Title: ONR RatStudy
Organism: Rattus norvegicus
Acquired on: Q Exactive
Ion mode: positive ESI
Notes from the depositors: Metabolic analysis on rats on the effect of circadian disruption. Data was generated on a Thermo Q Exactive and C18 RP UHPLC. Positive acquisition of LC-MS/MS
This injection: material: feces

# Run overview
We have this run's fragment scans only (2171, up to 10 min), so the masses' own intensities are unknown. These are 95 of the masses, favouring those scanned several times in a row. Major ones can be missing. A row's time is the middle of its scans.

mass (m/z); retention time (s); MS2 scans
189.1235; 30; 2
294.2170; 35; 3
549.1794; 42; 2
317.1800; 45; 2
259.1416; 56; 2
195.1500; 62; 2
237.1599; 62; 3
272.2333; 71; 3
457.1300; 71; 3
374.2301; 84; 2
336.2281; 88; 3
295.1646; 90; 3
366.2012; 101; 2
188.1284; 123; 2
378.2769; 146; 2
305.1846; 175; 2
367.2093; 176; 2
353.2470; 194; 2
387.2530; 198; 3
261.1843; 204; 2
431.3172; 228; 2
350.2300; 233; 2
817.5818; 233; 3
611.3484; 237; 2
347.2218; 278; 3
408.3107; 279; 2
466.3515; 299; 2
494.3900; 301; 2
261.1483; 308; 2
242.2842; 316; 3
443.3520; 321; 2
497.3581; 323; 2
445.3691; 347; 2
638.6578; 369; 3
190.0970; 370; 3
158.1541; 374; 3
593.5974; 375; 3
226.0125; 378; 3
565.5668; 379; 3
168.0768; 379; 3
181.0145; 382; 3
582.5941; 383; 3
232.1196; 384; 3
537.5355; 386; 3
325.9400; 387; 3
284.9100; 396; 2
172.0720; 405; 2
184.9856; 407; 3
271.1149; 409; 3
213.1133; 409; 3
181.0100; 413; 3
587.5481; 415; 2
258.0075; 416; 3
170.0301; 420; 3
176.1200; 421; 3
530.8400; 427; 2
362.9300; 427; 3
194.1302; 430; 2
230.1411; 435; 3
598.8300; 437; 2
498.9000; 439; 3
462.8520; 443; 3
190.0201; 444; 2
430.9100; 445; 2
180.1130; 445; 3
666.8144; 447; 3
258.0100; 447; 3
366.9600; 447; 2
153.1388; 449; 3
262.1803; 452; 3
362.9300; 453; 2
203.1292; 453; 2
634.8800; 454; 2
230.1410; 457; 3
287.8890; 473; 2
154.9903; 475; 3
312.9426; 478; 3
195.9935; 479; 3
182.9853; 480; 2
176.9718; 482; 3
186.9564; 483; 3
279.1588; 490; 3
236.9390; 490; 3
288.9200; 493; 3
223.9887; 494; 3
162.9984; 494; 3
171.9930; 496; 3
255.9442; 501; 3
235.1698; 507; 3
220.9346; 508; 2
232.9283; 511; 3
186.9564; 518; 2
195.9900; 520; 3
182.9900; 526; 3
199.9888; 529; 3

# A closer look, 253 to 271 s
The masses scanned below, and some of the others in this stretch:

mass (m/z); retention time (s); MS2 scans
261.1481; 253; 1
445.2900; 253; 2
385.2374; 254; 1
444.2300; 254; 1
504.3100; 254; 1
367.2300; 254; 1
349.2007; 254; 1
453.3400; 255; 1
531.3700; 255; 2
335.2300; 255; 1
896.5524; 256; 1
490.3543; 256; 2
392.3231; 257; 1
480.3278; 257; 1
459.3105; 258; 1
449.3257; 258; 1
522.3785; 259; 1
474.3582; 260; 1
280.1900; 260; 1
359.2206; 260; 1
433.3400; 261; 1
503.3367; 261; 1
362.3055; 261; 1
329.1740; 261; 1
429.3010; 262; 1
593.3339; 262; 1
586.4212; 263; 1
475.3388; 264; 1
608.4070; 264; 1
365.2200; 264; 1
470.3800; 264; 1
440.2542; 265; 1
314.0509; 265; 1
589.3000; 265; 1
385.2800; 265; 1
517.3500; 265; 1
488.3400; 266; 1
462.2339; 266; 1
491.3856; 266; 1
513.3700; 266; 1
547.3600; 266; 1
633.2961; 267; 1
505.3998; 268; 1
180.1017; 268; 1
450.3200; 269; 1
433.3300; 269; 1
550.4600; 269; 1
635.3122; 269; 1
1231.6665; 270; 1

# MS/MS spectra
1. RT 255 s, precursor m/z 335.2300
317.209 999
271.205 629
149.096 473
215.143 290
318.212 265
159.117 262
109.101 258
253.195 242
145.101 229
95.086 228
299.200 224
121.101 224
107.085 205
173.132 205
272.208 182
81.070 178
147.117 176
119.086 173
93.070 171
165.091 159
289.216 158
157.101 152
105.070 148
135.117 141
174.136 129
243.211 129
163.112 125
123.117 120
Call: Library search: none. No formula scored well. Fragments with one fitting formula: 121.101 C9H13+, 109.101 C8H13+, 107.085 C8H11+, 95.086 C7H11+, 81.070 C6H9+.

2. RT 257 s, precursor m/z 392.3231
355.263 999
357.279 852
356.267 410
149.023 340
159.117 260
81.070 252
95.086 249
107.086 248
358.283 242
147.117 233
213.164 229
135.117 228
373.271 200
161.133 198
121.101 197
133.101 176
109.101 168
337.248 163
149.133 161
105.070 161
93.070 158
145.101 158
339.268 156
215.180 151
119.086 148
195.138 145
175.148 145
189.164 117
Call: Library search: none. No formula scored well. Fragments with one fitting formula: 159.117 C12H15+, 147.117 C11H15+, 107.086 C8H11+, 95.086 C7H11+, 81.070 C6H9+.

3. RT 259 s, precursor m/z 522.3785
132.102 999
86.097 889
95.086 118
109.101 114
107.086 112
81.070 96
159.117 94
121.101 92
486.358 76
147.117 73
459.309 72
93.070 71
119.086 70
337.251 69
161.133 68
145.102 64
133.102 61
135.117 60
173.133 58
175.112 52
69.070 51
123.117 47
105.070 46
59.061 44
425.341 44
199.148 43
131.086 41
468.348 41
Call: Ion C30H52NO6+, likely [M+H]+ of C30H51NO6; structure open. Confidence 0.88.

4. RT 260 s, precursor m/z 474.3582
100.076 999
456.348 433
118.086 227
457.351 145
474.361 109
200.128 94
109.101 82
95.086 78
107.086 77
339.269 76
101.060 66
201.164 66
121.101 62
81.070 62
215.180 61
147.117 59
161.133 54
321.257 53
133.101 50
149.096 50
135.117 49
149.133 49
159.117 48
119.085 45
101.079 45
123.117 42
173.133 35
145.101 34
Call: The ion is C29H48NO4+. Confidence 1.00. Likely class: Steroids and steroid derivatives.

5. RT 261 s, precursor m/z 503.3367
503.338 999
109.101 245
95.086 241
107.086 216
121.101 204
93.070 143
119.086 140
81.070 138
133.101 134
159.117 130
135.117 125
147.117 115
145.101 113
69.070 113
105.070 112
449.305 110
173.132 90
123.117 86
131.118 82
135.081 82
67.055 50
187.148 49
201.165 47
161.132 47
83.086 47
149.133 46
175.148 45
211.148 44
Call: The ion is C30H47O6+. Confidence 0.99.

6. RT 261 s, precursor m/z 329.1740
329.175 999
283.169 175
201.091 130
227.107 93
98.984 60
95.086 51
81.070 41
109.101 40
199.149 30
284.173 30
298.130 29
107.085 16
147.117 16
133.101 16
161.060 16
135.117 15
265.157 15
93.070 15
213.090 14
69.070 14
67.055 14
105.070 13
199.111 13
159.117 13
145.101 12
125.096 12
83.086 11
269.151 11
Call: Ion C20H25O4+, likely [M+H]+ of C20H24O4; structure open. Confidence 0.91.
Possible structures for C20H24O4 [M+H]+ (probability):
  CC1(C(=O)O)CCCC2(C)C3=C(CCC12)C(=O)c1occc1CC3 (30%)
  CC1OC(=O)c2cc3c(cc21)CCC1C(C)(C(=O)O)CCCC31C (9%)
  not listed (61%)

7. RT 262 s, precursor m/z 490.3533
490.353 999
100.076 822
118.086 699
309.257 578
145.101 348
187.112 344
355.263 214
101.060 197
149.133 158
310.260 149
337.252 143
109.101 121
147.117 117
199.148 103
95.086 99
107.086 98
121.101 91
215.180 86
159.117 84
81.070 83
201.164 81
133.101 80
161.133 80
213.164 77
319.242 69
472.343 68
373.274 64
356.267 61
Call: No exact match. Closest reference: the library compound, CC(CCC(=O)OCC(C)(C)N)C1CCC2C3CCC4CC(O)CCC4(C)C3CC(=O)C12C ([M+H]+ 462.3578), shifted by +27.9949 (+CO). Ion C29H48NO5+, neutral C29H47NO5. Treat the relationship as a lead only.

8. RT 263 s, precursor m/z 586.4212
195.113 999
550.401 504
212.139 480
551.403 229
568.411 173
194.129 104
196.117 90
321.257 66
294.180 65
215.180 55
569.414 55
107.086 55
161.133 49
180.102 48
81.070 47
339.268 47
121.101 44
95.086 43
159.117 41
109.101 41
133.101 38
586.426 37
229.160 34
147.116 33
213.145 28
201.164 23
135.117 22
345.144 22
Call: Ion C34H56N3O5+, likely [M+H]+ of C34H55N3O5; structure open. Confidence 0.76.

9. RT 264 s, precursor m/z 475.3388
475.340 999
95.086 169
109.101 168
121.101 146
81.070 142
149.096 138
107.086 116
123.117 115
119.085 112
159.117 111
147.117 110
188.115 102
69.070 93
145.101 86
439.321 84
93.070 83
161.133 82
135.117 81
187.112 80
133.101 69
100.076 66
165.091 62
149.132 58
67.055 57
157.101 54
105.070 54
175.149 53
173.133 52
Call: Ion C27H48NaO5+, likely [M+Na]+ of C27H48O5; structure open. Confidence 0.92. Likely class: Steroids and steroid derivatives. Another ion of the same compound would help confirm this.

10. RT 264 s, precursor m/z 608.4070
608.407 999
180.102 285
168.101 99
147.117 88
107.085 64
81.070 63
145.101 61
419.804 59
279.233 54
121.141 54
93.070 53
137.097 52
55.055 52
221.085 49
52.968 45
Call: Appears at about the same time as scan 8, and together they fit one molecule, C34H55N3O5, as [M+H]+ there and [M+Na]+ here. So this ion is probably C34H55N3NaO5+.

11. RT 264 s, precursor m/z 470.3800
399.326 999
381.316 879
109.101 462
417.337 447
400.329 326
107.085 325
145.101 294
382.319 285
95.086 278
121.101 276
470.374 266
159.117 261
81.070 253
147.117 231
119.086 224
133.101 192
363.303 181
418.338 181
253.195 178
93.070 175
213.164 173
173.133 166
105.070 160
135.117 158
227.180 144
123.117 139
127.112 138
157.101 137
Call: Elutes with scan 9, and together they fit one molecule, C27H48O5, as [M+Na]+ there and [M+NH4]+ here. The ion is then C27H52NO5+.
Possible structures for C27H48O5 [M+NH4]+ (probability):
  5beta-Bufol, CC(CCCC(C)(O)CO)C1CCC2C3C(O)CC4CC(O)CCC4(C)C3CC(O)C12C (14%)
  5b-Cholestane-3a,7a,12a,24,25-pentol, CC(CCC(O)C(C)(C)O)C1CCC2C3C(O)CC4CC(O)CCC4(C)C3CC(O)C12C (8%)
  5b-Cholestane-3a,7a,12a,23R,25-pentol, CC(CC(O)CC(C)(C)O)C1CCC2C3C(O)CC4CC(O)CCC4(C)C3CC(O)C12C (5%)
  5beta-cholestane-3alpha,7alpha,12alpha,24,26-pentol, CC(CO)C(O)CCC(C)C1CCC2C3C(O)CC4CC(O)CCC4(C)C3CC(O)C12C (4%)
  not listed (69%)

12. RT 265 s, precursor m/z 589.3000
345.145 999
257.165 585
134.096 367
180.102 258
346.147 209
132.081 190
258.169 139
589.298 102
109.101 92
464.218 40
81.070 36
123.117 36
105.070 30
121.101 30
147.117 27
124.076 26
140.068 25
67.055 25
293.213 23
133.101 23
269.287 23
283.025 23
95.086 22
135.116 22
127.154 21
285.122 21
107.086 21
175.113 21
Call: Ion C33H41N4O6+, likely [M+H]+ of C33H40N4O6; structure open. Confidence 0.93. Likely class: Tetrapyrroles and derivatives.
Possible structures for C33H40N4O6 [M+H]+ (probability):
  C=CC1=C(C)C(=O)NC1Cc1[nH]c(Cc2[nH]c3c(c2C)C(=O)CC3=C2NC(C(=O)O)C(C)C2CCC(=O)O)c(CC)c1C (33%)
  C=CC1=C(C)C(=O)NC1Cc1[nH]c(Cc2[nH]c3c(c2C)C(=O)CC3=C2NC(CC(=O)O)C(C)C2CC(=O)O)c(CC)c1C (8%)
  CC=C1C(Cc2[nH]c(Cc3[nH]c(CC4=NC(=O)C(CC)=C4C)c(C)c3CCC(=O)O)c(CCC(=O)O)c2C)=NC(=O)C1C (6%)
  not listed (53%)

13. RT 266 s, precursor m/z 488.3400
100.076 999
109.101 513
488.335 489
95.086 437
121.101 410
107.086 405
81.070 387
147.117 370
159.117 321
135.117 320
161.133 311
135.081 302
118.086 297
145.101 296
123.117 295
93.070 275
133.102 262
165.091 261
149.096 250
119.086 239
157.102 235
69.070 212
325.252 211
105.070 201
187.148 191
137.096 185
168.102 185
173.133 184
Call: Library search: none. Candidate ion formulas, none certain: C26H50NO5S+ 0.54; C29H46NO5+ 0.11. Fragments with one fitting formula: 121.101 C9H13+, 109.101 C8H13+, 107.086 C8H11+, 95.086 C7H11+, 81.070 C6H9+.

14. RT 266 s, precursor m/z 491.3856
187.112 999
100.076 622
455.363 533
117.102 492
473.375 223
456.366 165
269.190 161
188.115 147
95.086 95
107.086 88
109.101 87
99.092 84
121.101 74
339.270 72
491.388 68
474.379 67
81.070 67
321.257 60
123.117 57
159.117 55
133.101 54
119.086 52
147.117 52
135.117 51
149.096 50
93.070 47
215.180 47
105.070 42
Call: The ion is C29H51N2O4+. Confidence 0.96. Likely class: Steroids and steroid derivatives.

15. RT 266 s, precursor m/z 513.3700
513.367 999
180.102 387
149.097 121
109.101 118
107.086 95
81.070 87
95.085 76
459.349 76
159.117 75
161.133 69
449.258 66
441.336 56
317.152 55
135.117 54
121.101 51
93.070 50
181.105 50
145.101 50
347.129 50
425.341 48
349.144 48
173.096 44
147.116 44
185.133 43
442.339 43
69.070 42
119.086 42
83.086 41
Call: Best ion formula, uncertain: C29H50N2NaO4+. Another ion of the same compound would help confirm this. Confidence 0.74.

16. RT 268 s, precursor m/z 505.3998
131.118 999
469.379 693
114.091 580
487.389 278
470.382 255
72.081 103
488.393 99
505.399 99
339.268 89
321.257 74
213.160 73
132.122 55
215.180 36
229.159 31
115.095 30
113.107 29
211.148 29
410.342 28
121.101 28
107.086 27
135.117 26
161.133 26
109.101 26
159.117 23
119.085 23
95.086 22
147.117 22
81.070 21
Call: The ion is C30H53N2O4+. Confidence 1.00. Likely class: Steroids and steroid derivatives.

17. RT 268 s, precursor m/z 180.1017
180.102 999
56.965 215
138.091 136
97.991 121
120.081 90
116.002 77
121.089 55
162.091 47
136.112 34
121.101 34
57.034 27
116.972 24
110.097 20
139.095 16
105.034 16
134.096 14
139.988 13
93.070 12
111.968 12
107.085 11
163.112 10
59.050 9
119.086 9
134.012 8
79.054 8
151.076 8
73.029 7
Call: The ion is C10H14NO2+. Possibly formed in the source.

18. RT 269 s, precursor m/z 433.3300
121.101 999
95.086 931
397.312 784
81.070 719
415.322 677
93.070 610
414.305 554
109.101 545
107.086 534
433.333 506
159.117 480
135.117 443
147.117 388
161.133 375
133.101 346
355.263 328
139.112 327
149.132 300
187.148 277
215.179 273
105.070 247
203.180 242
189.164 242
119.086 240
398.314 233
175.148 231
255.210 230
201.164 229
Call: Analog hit: Deoxycholic acid | CC(CCC(=O)O)C1CCC2C3CCC4CC(O)CCC4(C)C3CC(O)C12C | [M+H-H2O]+ | delta +58.0419 | +C3H6O. Ion formula C27H45O4+. The formula is firmer than the structure.

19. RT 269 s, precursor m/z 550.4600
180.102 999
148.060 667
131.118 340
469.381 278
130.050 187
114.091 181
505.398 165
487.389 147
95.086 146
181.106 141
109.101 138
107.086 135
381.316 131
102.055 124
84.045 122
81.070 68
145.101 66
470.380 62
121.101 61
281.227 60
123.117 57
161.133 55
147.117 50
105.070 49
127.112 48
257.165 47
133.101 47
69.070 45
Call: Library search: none. No formula scored well. Fragments with one fitting formula: 130.050 C5H8NO3+, 109.101 C8H13+, 107.086 C8H11+, 102.055 C4H8NO2+, 95.086 C7H11+.

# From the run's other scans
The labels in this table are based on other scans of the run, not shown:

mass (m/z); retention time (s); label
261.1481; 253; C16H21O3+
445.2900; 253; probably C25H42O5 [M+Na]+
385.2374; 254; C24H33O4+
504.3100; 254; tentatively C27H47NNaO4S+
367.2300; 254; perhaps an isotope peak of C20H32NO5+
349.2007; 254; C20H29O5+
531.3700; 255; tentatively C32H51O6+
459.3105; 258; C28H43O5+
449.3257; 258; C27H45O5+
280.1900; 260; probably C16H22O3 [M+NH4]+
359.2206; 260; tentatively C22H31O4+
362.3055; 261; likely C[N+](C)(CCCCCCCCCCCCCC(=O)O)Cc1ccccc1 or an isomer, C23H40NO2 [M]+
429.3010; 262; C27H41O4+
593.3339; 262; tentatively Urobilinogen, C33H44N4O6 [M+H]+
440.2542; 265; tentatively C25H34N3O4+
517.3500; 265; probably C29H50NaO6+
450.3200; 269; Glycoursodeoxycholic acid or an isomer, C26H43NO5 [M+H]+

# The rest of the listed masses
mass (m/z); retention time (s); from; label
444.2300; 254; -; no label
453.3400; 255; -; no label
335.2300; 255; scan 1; no label
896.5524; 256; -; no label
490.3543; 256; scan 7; probably C29H47NO5 [M+H]+
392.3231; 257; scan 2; no label
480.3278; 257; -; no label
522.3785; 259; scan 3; probably C30H51NO6 [M+H]+
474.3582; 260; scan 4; C29H48NO4+
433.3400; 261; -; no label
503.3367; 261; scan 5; C30H47O6+
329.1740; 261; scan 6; probably C20H24O4 [M+H]+
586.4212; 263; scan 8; probably C34H55N3O5 [M+H]+
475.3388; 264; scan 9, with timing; probably [M+Na]+ of the molecule that gives 470.3800 (C27H48O5)
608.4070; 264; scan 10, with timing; probably [M+Na]+ of the molecule that gives 586.4212 (C34H55N3O5)
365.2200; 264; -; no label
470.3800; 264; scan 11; probably C27H48O5 [M+NH4]+
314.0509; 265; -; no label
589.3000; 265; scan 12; probably C33H40N4O6 [M+H]+
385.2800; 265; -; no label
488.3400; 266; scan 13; no label
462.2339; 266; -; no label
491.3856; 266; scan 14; C29H51N2O4+
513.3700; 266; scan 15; tentatively C29H50N2NaO4+
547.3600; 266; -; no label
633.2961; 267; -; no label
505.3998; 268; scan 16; C30H53N2O4+
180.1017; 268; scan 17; probably C10H14NO2+
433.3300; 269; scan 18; C27H45O4+
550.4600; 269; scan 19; no label
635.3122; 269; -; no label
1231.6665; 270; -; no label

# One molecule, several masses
- At 263 s, 2 masses probably come from one molecule, C34H55N3O5: 586.4212 [M+H]+ and 608.4070 [M+Na]+.
- At 264 s, 2 masses probably come from one molecule, C27H48O5: 470.3800 [M+NH4]+ and 475.3388 [M+Na]+.